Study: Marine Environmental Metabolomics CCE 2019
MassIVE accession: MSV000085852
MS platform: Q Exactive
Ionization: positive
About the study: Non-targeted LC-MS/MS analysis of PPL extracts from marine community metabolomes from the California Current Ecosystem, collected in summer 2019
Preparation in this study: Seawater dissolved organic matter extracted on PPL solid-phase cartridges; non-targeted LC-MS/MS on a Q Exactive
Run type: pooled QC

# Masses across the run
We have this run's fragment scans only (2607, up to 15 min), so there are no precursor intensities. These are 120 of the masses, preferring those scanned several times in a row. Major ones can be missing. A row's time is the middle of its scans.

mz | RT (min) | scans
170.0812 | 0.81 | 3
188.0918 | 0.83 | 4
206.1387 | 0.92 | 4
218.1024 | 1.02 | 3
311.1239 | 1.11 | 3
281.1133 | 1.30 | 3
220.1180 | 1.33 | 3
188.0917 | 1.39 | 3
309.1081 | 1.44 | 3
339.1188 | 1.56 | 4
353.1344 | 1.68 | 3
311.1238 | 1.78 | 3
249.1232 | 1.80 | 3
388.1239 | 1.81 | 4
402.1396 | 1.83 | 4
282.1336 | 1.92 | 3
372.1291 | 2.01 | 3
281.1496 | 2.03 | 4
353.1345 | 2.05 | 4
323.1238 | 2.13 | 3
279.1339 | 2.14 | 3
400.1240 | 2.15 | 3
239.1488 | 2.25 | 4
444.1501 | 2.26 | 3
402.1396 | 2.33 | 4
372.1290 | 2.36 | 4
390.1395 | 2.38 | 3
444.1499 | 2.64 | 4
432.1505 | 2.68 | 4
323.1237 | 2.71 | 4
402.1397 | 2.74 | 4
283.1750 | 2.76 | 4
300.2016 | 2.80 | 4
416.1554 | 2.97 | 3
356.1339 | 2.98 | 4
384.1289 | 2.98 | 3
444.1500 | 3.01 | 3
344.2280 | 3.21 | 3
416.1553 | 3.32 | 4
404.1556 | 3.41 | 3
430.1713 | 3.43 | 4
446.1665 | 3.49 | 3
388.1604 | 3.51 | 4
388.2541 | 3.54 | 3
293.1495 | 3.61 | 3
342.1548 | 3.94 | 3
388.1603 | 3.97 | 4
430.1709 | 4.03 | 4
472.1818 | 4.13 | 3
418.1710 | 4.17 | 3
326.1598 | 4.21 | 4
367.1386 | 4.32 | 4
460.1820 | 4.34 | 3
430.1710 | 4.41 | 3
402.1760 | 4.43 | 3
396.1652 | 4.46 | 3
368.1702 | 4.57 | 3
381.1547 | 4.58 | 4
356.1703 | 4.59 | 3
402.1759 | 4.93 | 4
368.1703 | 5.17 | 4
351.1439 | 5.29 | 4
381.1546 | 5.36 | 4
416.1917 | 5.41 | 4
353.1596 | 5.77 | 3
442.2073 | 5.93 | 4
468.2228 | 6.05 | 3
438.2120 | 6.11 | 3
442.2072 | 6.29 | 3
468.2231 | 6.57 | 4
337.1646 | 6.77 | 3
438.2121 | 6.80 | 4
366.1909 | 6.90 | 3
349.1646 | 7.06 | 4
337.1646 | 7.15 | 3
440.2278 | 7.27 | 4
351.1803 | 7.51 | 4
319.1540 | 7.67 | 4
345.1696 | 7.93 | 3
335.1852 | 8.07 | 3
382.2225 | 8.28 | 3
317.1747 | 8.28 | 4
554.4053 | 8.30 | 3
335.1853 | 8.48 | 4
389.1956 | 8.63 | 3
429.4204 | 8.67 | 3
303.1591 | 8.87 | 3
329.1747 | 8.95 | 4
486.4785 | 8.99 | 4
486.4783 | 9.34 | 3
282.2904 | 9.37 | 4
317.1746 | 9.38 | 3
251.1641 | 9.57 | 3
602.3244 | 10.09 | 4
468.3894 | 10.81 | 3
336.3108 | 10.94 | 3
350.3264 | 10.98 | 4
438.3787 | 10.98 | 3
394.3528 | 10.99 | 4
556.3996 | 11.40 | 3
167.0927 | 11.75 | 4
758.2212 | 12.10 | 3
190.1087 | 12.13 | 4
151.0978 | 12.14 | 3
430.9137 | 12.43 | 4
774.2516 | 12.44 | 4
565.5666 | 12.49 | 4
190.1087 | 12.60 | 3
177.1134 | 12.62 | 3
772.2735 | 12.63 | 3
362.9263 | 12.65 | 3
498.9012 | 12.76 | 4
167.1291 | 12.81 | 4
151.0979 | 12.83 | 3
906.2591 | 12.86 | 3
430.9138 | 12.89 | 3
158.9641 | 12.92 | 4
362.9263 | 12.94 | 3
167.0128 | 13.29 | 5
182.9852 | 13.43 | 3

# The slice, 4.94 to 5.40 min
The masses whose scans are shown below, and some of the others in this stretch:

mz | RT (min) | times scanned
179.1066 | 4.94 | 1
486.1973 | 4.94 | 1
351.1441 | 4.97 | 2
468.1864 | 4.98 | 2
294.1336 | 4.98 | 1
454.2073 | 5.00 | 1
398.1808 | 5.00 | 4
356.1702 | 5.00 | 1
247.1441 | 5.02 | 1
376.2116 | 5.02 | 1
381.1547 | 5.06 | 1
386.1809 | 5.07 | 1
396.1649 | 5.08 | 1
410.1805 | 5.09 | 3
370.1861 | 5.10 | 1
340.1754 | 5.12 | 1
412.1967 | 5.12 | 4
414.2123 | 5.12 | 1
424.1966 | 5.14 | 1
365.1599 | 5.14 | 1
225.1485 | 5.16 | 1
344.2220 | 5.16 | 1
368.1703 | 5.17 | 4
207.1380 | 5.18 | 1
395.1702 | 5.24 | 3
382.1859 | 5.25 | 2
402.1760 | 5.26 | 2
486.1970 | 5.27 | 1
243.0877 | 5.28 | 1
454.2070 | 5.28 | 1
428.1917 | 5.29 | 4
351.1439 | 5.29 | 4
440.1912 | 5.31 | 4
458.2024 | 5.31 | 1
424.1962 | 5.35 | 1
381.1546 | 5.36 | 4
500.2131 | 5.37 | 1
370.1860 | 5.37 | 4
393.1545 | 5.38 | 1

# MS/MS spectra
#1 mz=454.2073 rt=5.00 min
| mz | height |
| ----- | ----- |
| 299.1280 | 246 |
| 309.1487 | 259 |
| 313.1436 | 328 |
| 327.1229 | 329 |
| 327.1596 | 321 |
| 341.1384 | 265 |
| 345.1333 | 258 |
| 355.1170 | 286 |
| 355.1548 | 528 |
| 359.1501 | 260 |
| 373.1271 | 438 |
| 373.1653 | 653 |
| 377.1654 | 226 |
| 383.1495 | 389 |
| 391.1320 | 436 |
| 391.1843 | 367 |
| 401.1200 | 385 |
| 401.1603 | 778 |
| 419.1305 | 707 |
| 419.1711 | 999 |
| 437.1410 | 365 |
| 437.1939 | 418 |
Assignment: The ion is C22H32NO9+. Estimated probability 0.99.
Assigned peaks:
- 309.1487 C20H21O3+
- 327.1229 C19H19O5+
- 327.1596 C20H23O4+
- 355.1548 C21H23O5+
- 359.1501 C20H23O6+
- 373.1653 C21H25O6+
- 383.1495 C22H23O6+
- 391.1843 C17H29NO9+•
- 401.1603 C22H25O7+ (loss of 2 H2O + NH3)
- 419.1711 C22H27O8+ (loss of H2O + NH3)

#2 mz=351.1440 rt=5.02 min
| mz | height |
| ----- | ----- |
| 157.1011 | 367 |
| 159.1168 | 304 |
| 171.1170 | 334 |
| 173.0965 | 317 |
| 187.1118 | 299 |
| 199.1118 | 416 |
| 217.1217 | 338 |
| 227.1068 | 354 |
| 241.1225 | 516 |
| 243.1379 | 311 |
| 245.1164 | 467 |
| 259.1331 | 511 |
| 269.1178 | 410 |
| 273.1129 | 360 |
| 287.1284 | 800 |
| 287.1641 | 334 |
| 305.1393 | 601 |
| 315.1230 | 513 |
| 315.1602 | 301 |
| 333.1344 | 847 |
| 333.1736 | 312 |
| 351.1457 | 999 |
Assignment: Likely formula C18H22O7 ([M+H]+, ion C18H23O7+). Estimated probability 0.91.
Assigned peaks:
- 157.1011 C12H13+
- 159.1168 C12H15+
- 171.1170 C13H15+
- 173.0965 C12H13O+
- 187.1118 C13H15O+
- 199.1118 C14H15O+
- 227.1068 C15H15O2+
- 241.1225 C16H17O2+
- 243.1379 C16H19O2+
- 259.1331 C16H19O3+ (loss of C2H4O4)
- 269.1178 C17H17O3+
- 273.1129 C16H17O4+ (loss of C2H6O3)
- 287.1284 C17H19O4+ (loss of CH2O2 + H2O)
- 305.1393 C17H21O5+ (loss of CH2O2)
- 315.1230 C18H19O5+ (loss of 2 H2O)
- 333.1344 C18H21O6+ (loss of H2O)
- 351.1457 C18H23O7+ precursor

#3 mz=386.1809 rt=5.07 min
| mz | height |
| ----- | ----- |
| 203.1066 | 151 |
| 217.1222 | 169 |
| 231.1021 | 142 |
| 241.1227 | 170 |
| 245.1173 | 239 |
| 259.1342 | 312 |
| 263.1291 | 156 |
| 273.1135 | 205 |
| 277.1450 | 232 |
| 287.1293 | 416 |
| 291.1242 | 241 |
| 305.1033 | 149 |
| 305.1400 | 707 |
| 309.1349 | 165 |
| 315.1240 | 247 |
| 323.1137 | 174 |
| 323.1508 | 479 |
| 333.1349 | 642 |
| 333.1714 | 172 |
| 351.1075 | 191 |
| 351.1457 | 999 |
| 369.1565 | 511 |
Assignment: Likely formula C18H24O8 ([M+NH4]+, ion C18H28NO8+). Estimated probability 0.98.
Assigned peaks:
- 203.1066 C13H15O2+
- 217.1222 C14H17O2+
- 241.1227 C16H17O2+
- 245.1173 C15H17O3+
- 259.1342 C16H19O3+
- 263.1291 C15H19O4+
- 273.1135 C16H17O4+
- 277.1450 C16H21O4+
- 287.1293 C17H19O4+
- 291.1242 C16H19O5+
- 305.1033 C16H17O6+
- 305.1400 C17H21O5+
- 309.1349 C16H21O6+ (loss of C2H7NO2)
- 315.1240 C18H19O5+
- 323.1137 C16H19O7+
- 323.1508 C17H23O6+ (loss of CH5NO2)
- 333.1349 C18H21O6+ (loss of 2 H2O + NH3)
- 351.1457 C18H23O7+ (loss of H2O + NH3)
- 369.1565 C18H25O8+ (loss of NH3)

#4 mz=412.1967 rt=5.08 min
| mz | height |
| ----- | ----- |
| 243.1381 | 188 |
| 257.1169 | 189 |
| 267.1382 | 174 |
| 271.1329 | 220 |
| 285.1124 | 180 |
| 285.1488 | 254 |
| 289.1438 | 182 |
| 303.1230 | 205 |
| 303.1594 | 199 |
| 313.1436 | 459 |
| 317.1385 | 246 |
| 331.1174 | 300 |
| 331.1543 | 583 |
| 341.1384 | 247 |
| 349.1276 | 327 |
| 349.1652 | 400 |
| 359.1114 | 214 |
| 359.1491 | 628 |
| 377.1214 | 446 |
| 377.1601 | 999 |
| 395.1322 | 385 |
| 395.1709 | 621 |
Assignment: Likely formula C20H26O8 ([M+NH4]+, ion C20H30NO8+). Estimated probability 0.94.
Assigned peaks:
- 243.1381 C16H19O2+
- 267.1382 C18H19O2+
- 271.1329 C17H19O3+
- 285.1124 C17H17O4+
- 285.1488 C18H21O3+
- 289.1438 C17H21O4+
- 303.1230 C17H19O5+
- 303.1594 C18H23O4+
- 313.1436 C19H21O4+
- 317.1385 C18H21O5+
- 331.1543 C19H23O5+
- 349.1652 C19H25O6+ (loss of CH5NO2)
- 377.1601 C20H25O7+ (loss of H2O + NH3)
- 395.1709 C20H27O8+ (loss of NH3)

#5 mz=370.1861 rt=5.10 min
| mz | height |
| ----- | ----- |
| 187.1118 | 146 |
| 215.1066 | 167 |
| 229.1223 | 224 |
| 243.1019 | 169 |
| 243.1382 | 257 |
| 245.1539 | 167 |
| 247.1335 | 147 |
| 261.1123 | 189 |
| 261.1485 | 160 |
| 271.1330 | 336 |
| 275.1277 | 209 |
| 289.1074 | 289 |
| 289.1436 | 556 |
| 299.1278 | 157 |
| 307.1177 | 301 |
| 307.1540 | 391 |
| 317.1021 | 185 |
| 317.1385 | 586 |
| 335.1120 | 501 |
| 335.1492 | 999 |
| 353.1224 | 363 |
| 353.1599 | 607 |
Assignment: Likely formula C18H24O7 ([M+NH4]+, ion C18H28NO7+). Estimated probability 0.98.
Assigned peaks:
- 187.1118 C13H15O+
- 229.1223 C15H17O2+
- 243.1019 C15H15O3+
- 243.1382 C16H19O2+
- 245.1539 C16H21O2+
- 247.1335 C15H19O3+
- 261.1123 C15H17O4+
- 261.1485 C16H21O3+
- 271.1330 C17H19O3+
- 289.1074 C16H17O5+
- 289.1436 C17H21O4+
- 335.1492 C18H23O6+ (loss of H2O + NH3)
- 353.1599 C18H25O7+ (loss of NH3)

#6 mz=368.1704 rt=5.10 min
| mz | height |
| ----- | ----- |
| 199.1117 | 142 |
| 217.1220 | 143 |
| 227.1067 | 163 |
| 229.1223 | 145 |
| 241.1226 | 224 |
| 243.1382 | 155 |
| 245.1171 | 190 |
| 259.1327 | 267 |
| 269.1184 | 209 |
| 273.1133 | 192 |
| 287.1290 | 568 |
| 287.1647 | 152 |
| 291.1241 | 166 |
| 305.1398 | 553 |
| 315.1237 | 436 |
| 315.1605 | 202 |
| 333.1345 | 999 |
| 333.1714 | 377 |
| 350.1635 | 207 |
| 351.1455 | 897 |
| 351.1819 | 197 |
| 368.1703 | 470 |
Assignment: The ion is C18H26NO7+. Estimated probability 1.00.
Assigned peaks:
- 199.1117 C14H15O+
- 227.1067 C15H15O2+
- 229.1223 C15H17O2+
- 241.1226 C16H17O2+
- 243.1382 C16H19O2+
- 269.1184 C17H17O3+
- 273.1133 C16H17O4+
- 287.1290 C17H19O4+
- 291.1241 C16H19O5+ (loss of C2H7NO2)
- 305.1398 C17H21O5+ (loss of CH5NO2)
- 315.1237 C18H19O5+ (loss of 2 H2O + NH3)
- 333.1345 C18H21O6+ (loss of H2O + NH3)
- 351.1455 C18H23O7+ (loss of NH3)
- 368.1703 C18H26NO7+ precursor

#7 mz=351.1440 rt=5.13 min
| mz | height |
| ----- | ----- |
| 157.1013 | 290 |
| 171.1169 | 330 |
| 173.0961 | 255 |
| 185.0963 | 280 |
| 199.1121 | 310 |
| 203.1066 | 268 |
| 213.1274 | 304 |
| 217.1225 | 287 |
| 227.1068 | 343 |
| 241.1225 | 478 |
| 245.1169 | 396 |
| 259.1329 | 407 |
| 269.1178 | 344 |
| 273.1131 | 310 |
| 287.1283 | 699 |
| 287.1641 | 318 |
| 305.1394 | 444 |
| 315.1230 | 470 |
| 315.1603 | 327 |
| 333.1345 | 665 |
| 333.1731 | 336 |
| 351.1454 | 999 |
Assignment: The ion is C18H23O7+. Estimated probability 1.00.
Assigned peaks:
- 157.1013 C12H13+
- 171.1169 C13H15+
- 173.0961 C12H13O+
- 185.0963 C13H13O+
- 199.1121 C14H15O+
- 203.1066 C13H15O2+
- 213.1274 C15H17O+
- 217.1225 C14H17O2+
- 227.1068 C15H15O2+
- 241.1225 C16H17O2+
- 259.1329 C16H19O3+ (loss of C2H4O4)
- 269.1178 C17H17O3+
- 273.1131 C16H17O4+ (loss of C2H6O3)
- 287.1283 C17H19O4+ (loss of CH2O2 + H2O)
- 305.1394 C17H21O5+ (loss of CH2O2)
- 315.1230 C18H19O5+ (loss of 2 H2O)
- 333.1345 C18H21O6+ (loss of H2O)
- 351.1454 C18H23O7+ precursor

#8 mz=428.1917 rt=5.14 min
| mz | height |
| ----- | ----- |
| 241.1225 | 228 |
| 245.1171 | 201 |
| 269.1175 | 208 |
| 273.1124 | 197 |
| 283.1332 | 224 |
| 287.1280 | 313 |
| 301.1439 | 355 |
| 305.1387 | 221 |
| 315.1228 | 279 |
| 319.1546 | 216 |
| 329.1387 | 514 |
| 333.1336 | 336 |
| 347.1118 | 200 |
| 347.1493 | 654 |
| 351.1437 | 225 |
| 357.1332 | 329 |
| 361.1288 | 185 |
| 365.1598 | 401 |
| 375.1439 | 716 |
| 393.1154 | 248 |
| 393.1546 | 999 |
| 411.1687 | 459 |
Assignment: Likely formula C20H26O9 ([M+NH4]+, ion C20H30NO9+). Estimated probability 0.98.
Assigned peaks:
- 269.1175 C17H17O3+
- 283.1332 C18H19O3+
- 287.1280 C17H19O4+
- 301.1439 C18H21O4+
- 305.1387 C17H21O5+
- 319.1546 C18H23O5+
- 329.1387 C19H21O5+
- 333.1336 C18H21O6+
- 347.1493 C19H23O6+
- 361.1288 C19H21O7+
- 365.1598 C19H25O7+ (loss of CH5NO2)
- 393.1546 C20H25O8+ (loss of H2O + NH3)

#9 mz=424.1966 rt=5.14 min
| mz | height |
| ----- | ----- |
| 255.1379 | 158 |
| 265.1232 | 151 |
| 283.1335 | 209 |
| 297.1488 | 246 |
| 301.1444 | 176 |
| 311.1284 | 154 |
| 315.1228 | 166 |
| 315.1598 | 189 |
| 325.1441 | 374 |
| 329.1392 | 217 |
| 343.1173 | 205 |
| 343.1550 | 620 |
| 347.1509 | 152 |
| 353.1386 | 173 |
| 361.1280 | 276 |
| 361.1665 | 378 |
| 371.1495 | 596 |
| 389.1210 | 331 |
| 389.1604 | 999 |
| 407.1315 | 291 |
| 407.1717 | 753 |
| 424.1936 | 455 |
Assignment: Likely formula C21H26O8 ([M+NH4]+, ion C21H30NO8+). Estimated probability 0.95.
Assigned peaks:
- 255.1379 C17H19O2+
- 265.1232 C18H17O2+
- 283.1335 C18H19O3+
- 297.1488 C19H21O3+
- 301.1444 C18H21O4+
- 311.1284 C19H19O4+
- 315.1598 C19H23O4+
- 325.1441 C20H21O4+
- 329.1392 C19H21O5+
- 343.1550 C20H23O5+
- 347.1509 C19H23O6+ (loss of C2H7NO2)
- 353.1386 C21H21O5+
- 361.1665 C20H25O6+ (loss of CH5NO2)
- 371.1495 C21H23O6+ (loss of 2 H2O + NH3)
- 389.1604 C21H25O7+ (loss of H2O + NH3)
- 407.1717 C21H27O8+ (loss of NH3)
- 424.1936 C21H30NO8+ precursor

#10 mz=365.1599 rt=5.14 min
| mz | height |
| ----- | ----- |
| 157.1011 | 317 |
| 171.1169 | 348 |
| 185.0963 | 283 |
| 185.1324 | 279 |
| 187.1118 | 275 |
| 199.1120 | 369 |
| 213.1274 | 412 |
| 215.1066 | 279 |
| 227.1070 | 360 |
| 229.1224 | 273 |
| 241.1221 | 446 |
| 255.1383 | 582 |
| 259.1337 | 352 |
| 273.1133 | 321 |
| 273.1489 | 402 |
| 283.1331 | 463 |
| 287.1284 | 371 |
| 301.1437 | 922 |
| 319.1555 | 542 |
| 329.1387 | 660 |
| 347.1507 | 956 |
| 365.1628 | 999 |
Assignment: The ion is C19H25O7+. Estimated probability 1.00.
Assigned peaks:
- 157.1011 C12H13+
- 171.1169 C13H15+
- 185.0963 C13H13O+
- 185.1324 C14H17+
- 187.1118 C13H15O+
- 199.1120 C14H15O+
- 213.1274 C15H17O+
- 215.1066 C14H15O2+
- 227.1070 C15H15O2+
- 229.1224 C15H17O2+
- 255.1383 C17H19O2+
- 259.1337 C16H19O3+
- 273.1133 C16H17O4+ (loss of C3H8O3)
- 273.1489 C17H21O3+ (loss of C2H4O4)
- 283.1331 C18H19O3+
- 287.1284 C17H19O4+ (loss of C2H6O3)
- 301.1437 C18H21O4+ (loss of CH2O2 + H2O)
- 319.1555 C18H23O5+ (loss of CH2O2)
- 329.1387 C19H21O5+ (loss of 2 H2O)
- 347.1507 C19H23O6+ (loss of H2O)
- 365.1628 C19H25O7+ precursor

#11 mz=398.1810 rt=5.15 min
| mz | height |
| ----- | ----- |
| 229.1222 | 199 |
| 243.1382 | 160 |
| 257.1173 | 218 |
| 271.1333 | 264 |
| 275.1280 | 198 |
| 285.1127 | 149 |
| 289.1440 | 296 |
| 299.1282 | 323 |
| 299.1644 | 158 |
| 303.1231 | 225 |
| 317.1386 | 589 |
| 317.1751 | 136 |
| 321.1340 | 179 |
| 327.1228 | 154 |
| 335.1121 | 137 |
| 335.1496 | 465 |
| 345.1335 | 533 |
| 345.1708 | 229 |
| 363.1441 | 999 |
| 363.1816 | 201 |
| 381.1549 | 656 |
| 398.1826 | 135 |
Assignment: Likely formula C19H24O8 ([M+NH4]+, ion C19H28NO8+). Estimated probability 0.99.
Assigned peaks:
- 229.1222 C15H17O2+
- 243.1382 C16H19O2+
- 257.1173 C16H17O3+
- 271.1333 C17H19O3+
- 275.1280 C16H19O4+
- 285.1127 C17H17O4+
- 289.1440 C17H21O4+
- 299.1282 C18H19O4+
- 303.1231 C17H19O5+
- 317.1386 C18H21O5+
- 321.1340 C17H21O6+ (loss of C2H7NO2)
- 335.1496 C18H23O6+ (loss of CH5NO2)
- 345.1335 C19H21O6+ (loss of 2 H2O + NH3)
- 363.1441 C19H23O7+ (loss of H2O + NH3)
- 381.1549 C19H25O8+ (loss of NH3)
- 398.1826 C19H28NO8+ precursor

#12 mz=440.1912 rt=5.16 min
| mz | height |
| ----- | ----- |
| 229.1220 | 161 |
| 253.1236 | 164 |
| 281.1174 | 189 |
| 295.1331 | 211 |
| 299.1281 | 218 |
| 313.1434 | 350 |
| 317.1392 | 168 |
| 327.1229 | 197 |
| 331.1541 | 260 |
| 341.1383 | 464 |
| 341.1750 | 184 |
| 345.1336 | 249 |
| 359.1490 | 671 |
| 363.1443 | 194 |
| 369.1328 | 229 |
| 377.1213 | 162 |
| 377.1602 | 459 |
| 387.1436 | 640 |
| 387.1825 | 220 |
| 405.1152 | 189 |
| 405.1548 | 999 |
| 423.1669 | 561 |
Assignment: Likely formula C21H26O9 ([M+NH4]+, ion C21H30NO9+). Estimated probability 0.98.
Assigned peaks:
- 281.1174 C18H17O3+
- 295.1331 C19H19O3+
- 299.1281 C18H19O4+
- 317.1392 C18H21O5+
- 345.1336 C19H21O6+
- 363.1443 C19H23O7+ (loss of C2H7NO2)
- 377.1602 C20H25O7+ (loss of CH5NO2)
- 405.1548 C21H25O8+ (loss of H2O + NH3)
- 423.1669 C21H27O9+ (loss of NH3)

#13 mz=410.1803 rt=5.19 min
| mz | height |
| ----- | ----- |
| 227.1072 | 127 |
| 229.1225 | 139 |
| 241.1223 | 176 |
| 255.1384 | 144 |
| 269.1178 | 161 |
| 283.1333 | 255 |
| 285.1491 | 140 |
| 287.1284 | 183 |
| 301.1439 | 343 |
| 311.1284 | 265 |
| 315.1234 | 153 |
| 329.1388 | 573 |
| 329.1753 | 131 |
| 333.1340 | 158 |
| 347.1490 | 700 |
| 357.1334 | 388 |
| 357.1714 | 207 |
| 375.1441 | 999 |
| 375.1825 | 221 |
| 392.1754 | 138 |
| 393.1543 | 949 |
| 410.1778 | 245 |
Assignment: Likely formula C20H24O8 ([M+NH4]+, ion C20H28NO8+). Estimated probability 0.95.
Assigned peaks:
- 227.1072 C15H15O2+
- 229.1225 C15H17O2+
- 241.1223 C16H17O2+
- 255.1384 C17H19O2+
- 269.1178 C17H17O3+
- 283.1333 C18H19O3+
- 285.1491 C18H21O3+
- 287.1284 C17H19O4+
- 301.1439 C18H21O4+
- 311.1284 C19H19O4+
- 315.1234 C18H19O5+
- 329.1388 C19H21O5+
- 333.1340 C18H21O6+ (loss of C2H7NO2)
- 375.1441 C20H23O7+ (loss of H2O + NH3)
- 410.1778 C20H28NO8+ precursor

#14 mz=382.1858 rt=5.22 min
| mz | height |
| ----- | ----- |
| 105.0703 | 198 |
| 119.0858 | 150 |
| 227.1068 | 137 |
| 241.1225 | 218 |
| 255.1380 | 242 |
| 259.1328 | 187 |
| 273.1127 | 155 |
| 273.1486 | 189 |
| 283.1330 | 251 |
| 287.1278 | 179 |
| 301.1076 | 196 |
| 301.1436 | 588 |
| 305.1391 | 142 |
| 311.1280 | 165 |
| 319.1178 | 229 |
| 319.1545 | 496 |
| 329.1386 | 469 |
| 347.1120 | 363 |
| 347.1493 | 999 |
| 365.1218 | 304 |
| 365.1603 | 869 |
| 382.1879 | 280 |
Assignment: Likely formula C19H24O7 ([M+NH4]+, ion C19H28NO7+). Estimated probability 0.96.
Assigned peaks:
- 105.0703 C8H9+
- 119.0858 C9H11+
- 241.1225 C16H17O2+
- 255.1380 C17H19O2+
- 273.1127 C16H17O4+
- 273.1486 C17H21O3+
- 283.1330 C18H19O3+
- 301.1076 C17H17O5+
- 301.1436 C18H21O4+
- 305.1391 C17H21O5+ (loss of C2H7NO2)
- 311.1280 C19H19O4+
- 319.1178 C17H19O6+
- 319.1545 C18H23O5+ (loss of CH5NO2)
- 329.1386 C19H21O5+ (loss of 2 H2O + NH3)
- 347.1493 C19H23O6+ (loss of H2O + NH3)
- 365.1603 C19H25O7+ (loss of NH3)
- 382.1879 C19H28NO7+ precursor

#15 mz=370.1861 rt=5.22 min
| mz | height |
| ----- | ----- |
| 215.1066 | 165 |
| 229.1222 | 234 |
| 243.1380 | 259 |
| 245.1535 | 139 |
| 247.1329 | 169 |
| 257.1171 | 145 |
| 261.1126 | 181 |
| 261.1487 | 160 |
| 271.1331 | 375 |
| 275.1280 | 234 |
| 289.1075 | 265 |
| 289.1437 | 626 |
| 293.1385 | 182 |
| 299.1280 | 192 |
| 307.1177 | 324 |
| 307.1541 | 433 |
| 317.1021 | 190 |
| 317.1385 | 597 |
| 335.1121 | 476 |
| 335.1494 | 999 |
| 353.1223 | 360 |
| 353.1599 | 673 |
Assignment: Likely formula C18H24O7 ([M+NH4]+, ion C18H28NO7+). Estimated probability 0.97.
Assigned peaks:
- 229.1222 C15H17O2+
- 243.1380 C16H19O2+
- 245.1535 C16H21O2+
- 247.1329 C15H19O3+
- 261.1126 C15H17O4+
- 261.1487 C16H21O3+
- 271.1331 C17H19O3+
- 275.1280 C16H19O4+
- 289.1075 C16H17O5+
- 289.1437 C17H21O4+
- 293.1385 C16H21O5+ (loss of C2H7NO2)
- 299.1280 C18H19O4+
- 335.1494 C18H23O6+ (loss of H2O + NH3)
- 353.1599 C18H25O7+ (loss of NH3)

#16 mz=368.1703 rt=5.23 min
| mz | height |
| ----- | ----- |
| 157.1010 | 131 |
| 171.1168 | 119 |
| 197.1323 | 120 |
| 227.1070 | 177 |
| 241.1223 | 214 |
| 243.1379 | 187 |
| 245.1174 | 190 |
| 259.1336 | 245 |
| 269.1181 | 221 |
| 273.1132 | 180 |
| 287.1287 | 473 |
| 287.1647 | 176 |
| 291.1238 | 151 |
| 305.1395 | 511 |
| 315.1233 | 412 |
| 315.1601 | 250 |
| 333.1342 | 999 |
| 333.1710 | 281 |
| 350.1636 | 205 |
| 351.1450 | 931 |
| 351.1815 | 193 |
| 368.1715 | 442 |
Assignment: The ion is C18H26NO7+. Estimated probability 1.00.
Assigned peaks:
- 157.1010 C12H13+
- 171.1168 C13H15+
- 197.1323 C15H17+
- 227.1070 C15H15O2+
- 241.1223 C16H17O2+
- 243.1379 C16H19O2+
- 245.1174 C15H17O3+
- 259.1336 C16H19O3+
- 269.1181 C17H17O3+
- 273.1132 C16H17O4+
- 287.1287 C17H19O4+
- 291.1238 C16H19O5+ (loss of C2H7NO2)
- 305.1395 C17H21O5+ (loss of CH5NO2)
- 315.1233 C18H19O5+ (loss of 2 H2O + NH3)
- 333.1342 C18H21O6+ (loss of H2O + NH3)
- 351.1450 C18H23O7+ (loss of NH3)
- 368.1715 C18H26NO7+ precursor

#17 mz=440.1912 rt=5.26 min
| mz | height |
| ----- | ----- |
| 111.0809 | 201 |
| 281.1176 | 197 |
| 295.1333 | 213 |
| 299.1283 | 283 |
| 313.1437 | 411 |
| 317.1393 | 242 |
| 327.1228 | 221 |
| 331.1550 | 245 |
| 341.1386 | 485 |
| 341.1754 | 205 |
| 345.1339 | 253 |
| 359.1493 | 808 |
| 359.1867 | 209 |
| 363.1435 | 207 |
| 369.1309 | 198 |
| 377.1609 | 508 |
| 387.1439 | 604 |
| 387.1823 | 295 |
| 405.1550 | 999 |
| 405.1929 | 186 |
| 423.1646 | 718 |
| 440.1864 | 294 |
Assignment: Likely formula C21H26O9 ([M+NH4]+, ion C21H30NO9+). Estimated probability 0.98.
Assigned peaks:
- 111.0809 C7H11O+
- 281.1176 C18H17O3+
- 295.1333 C19H19O3+
- 299.1283 C18H19O4+
- 313.1437 C19H21O4+
- 317.1393 C18H21O5+
- 331.1550 C19H23O5+
- 341.1386 C20H21O5+
- 345.1339 C19H21O6+
- 359.1493 C20H23O6+
- 377.1609 C20H25O7+ (loss of CH5NO2)
- 405.1550 C21H25O8+ (loss of H2O + NH3)

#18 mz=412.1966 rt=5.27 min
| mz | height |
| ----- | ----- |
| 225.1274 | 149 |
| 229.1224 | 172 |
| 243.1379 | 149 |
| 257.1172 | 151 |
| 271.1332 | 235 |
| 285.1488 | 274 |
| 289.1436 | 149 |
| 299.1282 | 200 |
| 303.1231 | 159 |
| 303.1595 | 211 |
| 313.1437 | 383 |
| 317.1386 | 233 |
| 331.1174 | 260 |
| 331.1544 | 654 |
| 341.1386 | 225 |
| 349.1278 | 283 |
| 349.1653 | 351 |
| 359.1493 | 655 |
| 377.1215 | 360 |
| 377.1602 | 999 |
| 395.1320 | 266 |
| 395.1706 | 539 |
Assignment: Likely formula C20H26O8 ([M+NH4]+, ion C20H30NO8+). Estimated probability 0.95.
Assigned peaks:
- 225.1274 C16H17O+
- 229.1224 C15H17O2+
- 243.1379 C16H19O2+
- 271.1332 C17H19O3+
- 285.1488 C18H21O3+
- 289.1436 C17H21O4+
- 299.1282 C18H19O4+
- 303.1231 C17H19O5+
- 303.1595 C18H23O4+
- 313.1437 C19H21O4+
- 317.1386 C18H21O5+
- 331.1544 C19H23O5+
- 341.1386 C20H21O5+
- 349.1653 C19H25O6+ (loss of CH5NO2)
- 359.1493 C20H23O6+ (loss of 2 H2O + NH3)
- 377.1602 C20H25O7+ (loss of H2O + NH3)
- 395.1706 C20H27O8+ (loss of NH3)

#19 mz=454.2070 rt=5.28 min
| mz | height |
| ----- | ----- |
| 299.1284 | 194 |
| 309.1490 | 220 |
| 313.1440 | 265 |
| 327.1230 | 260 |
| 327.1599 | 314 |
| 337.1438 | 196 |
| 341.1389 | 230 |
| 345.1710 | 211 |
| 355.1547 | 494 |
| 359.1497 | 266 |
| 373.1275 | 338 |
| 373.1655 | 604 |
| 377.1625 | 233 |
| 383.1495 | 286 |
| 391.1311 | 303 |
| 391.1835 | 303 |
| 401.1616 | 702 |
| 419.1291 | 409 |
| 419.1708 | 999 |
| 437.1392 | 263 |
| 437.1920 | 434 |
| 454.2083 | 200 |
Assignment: Likely formula C22H28O9 ([M+NH4]+, ion C22H32NO9+). Estimated probability 0.96. Class: Prenol lipids.
Assigned peaks:
- 309.1490 C20H21O3+
- 313.1440 C19H21O4+
- 327.1230 C19H19O5+
- 327.1599 C20H23O4+
- 337.1438 C21H21O4+
- 341.1389 C20H21O5+
- 345.1710 C20H25O5+
- 355.1547 C21H23O5+
- 359.1497 C20H23O6+
- 373.1655 C21H25O6+
- 383.1495 C22H23O6+
- 401.1616 C22H25O7+ (loss of 2 H2O + NH3)
- 419.1708 C22H27O8+ (loss of H2O + NH3)
- 454.2083 C22H32NO9+ precursor

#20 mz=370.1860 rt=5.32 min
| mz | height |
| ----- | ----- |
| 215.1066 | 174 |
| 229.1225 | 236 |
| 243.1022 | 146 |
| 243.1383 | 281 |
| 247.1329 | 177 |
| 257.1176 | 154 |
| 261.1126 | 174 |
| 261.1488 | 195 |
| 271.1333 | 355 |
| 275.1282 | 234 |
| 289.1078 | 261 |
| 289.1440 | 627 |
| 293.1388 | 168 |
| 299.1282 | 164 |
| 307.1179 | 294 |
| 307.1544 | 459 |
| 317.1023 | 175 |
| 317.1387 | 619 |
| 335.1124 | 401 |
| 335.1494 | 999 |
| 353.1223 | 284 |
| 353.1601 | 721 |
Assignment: Likely formula C18H24O7 ([M+NH4]+, ion C18H28NO7+). Estimated probability 1.00.
Assigned peaks:
- 229.1225 C15H17O2+
- 243.1022 C15H15O3+
- 243.1383 C16H19O2+
- 247.1329 C15H19O3+
- 257.1176 C16H17O3+
- 261.1126 C15H17O4+
- 261.1488 C16H21O3+
- 271.1333 C17H19O3+
- 275.1282 C16H19O4+
- 289.1078 C16H17O5+
- 289.1440 C17H21O4+
- 293.1388 C16H21O5+ (loss of C2H7NO2)
- 299.1282 C18H19O4+
- 307.1179 C16H19O6+
- 307.1544 C17H23O5+ (loss of CH5NO2)
- 317.1387 C18H21O5+ (loss of 2 H2O + NH3)
- 335.1494 C18H23O6+ (loss of H2O + NH3)
- 353.1601 C18H25O7+ (loss of NH3)

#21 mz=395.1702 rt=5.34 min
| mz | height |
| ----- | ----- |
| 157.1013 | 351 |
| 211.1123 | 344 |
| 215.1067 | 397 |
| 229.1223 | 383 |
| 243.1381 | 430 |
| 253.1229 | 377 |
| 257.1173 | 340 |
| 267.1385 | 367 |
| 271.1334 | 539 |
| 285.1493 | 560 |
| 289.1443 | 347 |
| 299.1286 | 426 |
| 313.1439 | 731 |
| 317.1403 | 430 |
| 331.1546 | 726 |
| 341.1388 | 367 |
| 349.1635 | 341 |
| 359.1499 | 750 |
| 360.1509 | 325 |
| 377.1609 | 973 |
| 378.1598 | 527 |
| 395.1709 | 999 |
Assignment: The ion is C20H27O8+. Estimated probability 1.00. Class: Prenol lipids.
Assigned peaks:
- 157.1013 C12H13+
- 211.1123 C15H15O+
- 215.1067 C14H15O2+
- 229.1223 C15H17O2+
- 243.1381 C16H19O2+
- 253.1229 C17H17O2+
- 257.1173 C16H17O3+
- 267.1385 C18H19O2+
- 271.1334 C17H19O3+
- 285.1493 C18H21O3+
- 289.1443 C17H21O4+
- 299.1286 C18H19O4+
- 313.1439 C19H21O4+
- 317.1403 C18H21O5+ (loss of C2H6O3)
- 331.1546 C19H23O5+ (loss of CH2O2 + H2O)
- 341.1388 C20H21O5+ (loss of 3 H2O)
- 359.1499 C20H23O6+ (loss of 2 H2O)
- 377.1609 C20H25O7+ (loss of H2O)
- 395.1709 C20H27O8+ precursor

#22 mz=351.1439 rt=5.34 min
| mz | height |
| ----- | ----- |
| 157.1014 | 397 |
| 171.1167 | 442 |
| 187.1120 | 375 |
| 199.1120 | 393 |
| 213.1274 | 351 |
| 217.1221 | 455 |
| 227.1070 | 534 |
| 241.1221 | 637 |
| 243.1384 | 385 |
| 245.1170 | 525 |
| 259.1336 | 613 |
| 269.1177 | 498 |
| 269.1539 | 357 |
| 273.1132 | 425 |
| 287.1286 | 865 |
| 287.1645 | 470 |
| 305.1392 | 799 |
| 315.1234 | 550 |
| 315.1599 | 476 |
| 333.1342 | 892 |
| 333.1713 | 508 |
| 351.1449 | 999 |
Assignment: The ion is C18H23O7+. Estimated probability 1.00.
Assigned peaks:
- 157.1014 C12H13+
- 171.1167 C13H15+
- 187.1120 C13H15O+
- 199.1120 C14H15O+
- 213.1274 C15H17O+
- 217.1221 C14H17O2+
- 227.1070 C15H15O2+
- 243.1384 C16H19O2+
- 259.1336 C16H19O3+ (loss of C2H4O4)
- 269.1177 C17H17O3+
- 273.1132 C16H17O4+ (loss of C2H6O3)
- 287.1286 C17H19O4+ (loss of CH2O2 + H2O)
- 305.1392 C17H21O5+ (loss of CH2O2)
- 315.1234 C18H19O5+ (loss of 2 H2O)
- 333.1342 C18H21O6+ (loss of H2O)
- 351.1449 C18H23O7+ precursor

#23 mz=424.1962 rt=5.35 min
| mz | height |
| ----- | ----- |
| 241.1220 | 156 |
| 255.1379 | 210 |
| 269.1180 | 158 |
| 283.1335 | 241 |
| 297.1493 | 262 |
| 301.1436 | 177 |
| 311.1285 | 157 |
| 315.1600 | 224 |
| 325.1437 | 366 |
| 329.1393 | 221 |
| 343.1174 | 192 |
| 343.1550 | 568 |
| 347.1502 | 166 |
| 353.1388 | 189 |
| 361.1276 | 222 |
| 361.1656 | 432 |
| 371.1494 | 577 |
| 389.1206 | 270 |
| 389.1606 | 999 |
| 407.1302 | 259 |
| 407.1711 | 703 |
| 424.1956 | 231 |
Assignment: Likely formula C21H26O8 ([M+NH4]+, ion C21H30NO8+). Estimated probability 0.95.
Assigned peaks:
- 255.1379 C17H19O2+
- 283.1335 C18H19O3+
- 297.1493 C19H21O3+
- 301.1436 C18H21O4+
- 311.1285 C19H19O4+
- 315.1600 C19H23O4+
- 325.1437 C20H21O4+
- 329.1393 C19H21O5+
- 343.1550 C20H23O5+
- 347.1502 C19H23O6+ (loss of C2H7NO2)
- 353.1388 C21H21O5+
- 361.1656 C20H25O6+ (loss of CH5NO2)
- 371.1494 C21H23O6+ (loss of 2 H2O + NH3)
- 389.1606 C21H25O7+ (loss of H2O + NH3)
- 407.1711 C21H27O8+ (loss of NH3)
- 424.1956 C21H30NO8+ precursor

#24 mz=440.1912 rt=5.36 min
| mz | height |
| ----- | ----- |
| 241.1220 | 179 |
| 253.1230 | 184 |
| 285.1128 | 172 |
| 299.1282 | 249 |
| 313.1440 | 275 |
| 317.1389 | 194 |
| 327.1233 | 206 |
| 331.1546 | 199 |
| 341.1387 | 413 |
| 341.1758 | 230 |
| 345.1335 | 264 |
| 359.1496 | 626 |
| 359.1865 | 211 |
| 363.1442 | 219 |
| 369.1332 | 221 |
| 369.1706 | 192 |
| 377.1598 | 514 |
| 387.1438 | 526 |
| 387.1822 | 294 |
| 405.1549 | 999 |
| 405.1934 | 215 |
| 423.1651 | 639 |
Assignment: Likely formula C21H26O9 ([M+NH4]+, ion C21H30NO9+). Estimated probability 0.98.
Assigned peaks:
- 299.1282 C18H19O4+
- 313.1440 C19H21O4+
- 317.1389 C18H21O5+
- 327.1233 C19H19O5+
- 331.1546 C19H23O5+
- 341.1387 C20H21O5+
- 345.1335 C19H21O6+
- 359.1496 C20H23O6+
- 363.1442 C19H23O7+ (loss of C2H7NO2)
- 377.1598 C20H25O7+ (loss of CH5NO2)
- 405.1549 C21H25O8+ (loss of H2O + NH3)

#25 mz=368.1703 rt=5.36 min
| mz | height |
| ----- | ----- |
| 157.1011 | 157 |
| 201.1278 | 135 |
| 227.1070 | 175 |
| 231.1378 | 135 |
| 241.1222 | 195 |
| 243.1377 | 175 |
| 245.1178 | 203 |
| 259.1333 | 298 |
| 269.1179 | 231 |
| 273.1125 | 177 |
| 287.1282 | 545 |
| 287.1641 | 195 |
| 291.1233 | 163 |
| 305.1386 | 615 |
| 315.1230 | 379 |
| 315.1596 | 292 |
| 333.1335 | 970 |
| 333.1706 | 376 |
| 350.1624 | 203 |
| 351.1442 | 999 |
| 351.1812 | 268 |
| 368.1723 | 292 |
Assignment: The ion is C18H26NO7+. Estimated probability 1.00.
Assigned peaks:
- 157.1011 C12H13+
- 201.1278 C14H17O+
- 227.1070 C15H15O2+
- 231.1378 C15H19O2+
- 241.1222 C16H17O2+
- 245.1178 C15H17O3+
- 259.1333 C16H19O3+
- 269.1179 C17H17O3+
- 273.1125 C16H17O4+
- 287.1282 C17H19O4+
- 291.1233 C16H19O5+ (loss of C2H7NO2)
- 305.1386 C17H21O5+ (loss of CH5NO2)
- 315.1230 C18H19O5+ (loss of 2 H2O + NH3)
- 333.1335 C18H21O6+ (loss of H2O + NH3)
- 351.1442 C18H23O7+ (loss of NH3)
- 368.1723 C18H26NO7+ precursor

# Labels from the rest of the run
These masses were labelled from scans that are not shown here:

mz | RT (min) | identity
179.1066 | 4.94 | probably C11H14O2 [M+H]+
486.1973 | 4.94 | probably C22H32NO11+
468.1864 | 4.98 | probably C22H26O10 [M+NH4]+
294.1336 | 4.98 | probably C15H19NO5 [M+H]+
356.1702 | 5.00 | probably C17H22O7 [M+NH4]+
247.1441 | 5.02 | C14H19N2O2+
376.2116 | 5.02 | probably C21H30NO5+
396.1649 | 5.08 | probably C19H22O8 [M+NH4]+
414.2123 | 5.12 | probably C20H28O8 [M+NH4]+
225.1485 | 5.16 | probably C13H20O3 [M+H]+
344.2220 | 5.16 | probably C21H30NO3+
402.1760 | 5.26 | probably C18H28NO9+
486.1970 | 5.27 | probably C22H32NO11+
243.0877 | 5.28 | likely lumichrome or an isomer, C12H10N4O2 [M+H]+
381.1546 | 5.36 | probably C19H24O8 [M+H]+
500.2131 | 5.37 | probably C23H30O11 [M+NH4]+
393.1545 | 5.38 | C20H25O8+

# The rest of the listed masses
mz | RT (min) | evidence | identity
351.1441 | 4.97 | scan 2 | probably C18H22O7 [M+H]+
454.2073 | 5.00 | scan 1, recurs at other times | C22H32NO9+ (perhaps background, or a peak's tail)
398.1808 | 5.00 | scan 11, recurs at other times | probably C19H24O8 [M+NH4]+ (perhaps background, or a peak's tail)
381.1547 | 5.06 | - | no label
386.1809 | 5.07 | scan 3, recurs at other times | probably C18H24O8 [M+NH4]+ (perhaps background, or a peak's tail)
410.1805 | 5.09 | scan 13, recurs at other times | probably C20H24O8 [M+NH4]+ (perhaps background, or a peak's tail)
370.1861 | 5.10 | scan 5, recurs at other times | probably C18H24O7 [M+NH4]+ (perhaps background, or a peak's tail)
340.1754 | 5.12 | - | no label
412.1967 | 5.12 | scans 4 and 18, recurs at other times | probably C20H26O8 [M+NH4]+ (perhaps background, or a peak's tail)
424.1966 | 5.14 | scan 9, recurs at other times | probably C21H26O8 [M+NH4]+ (perhaps background, or a peak's tail)
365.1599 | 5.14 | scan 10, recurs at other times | C19H25O7+ (perhaps background, or a peak's tail)
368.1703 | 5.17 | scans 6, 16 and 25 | C18H26NO7+
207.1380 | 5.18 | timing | probably [M+H-H2O]+ of the molecule that gives 225.1485 (C13H20O3)
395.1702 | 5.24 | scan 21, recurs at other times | C20H27O8+ (perhaps background, or a peak's tail)
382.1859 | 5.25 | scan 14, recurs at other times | probably C19H24O7 [M+NH4]+ (perhaps background, or a peak's tail)
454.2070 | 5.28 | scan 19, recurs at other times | probably C22H28O9 [M+NH4]+ (perhaps background, or a peak's tail)
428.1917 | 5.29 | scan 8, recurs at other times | probably C20H26O9 [M+NH4]+ (perhaps background, or a peak's tail)
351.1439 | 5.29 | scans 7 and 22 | C18H23O7+
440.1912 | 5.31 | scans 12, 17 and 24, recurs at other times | probably C21H26O9 [M+NH4]+ (perhaps background, or a peak's tail)
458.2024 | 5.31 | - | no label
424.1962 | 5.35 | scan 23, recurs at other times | probably C21H26O8 [M+NH4]+ (perhaps background, or a peak's tail)
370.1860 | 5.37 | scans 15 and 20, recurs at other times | probably C18H24O7 [M+NH4]+ (perhaps background, or a peak's tail)

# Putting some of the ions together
- At 5.16 min, 2 masses probably come from one molecule, C13H20O3: 225.1485 [M+H]+ and 207.1380 [M+H-H2O]+.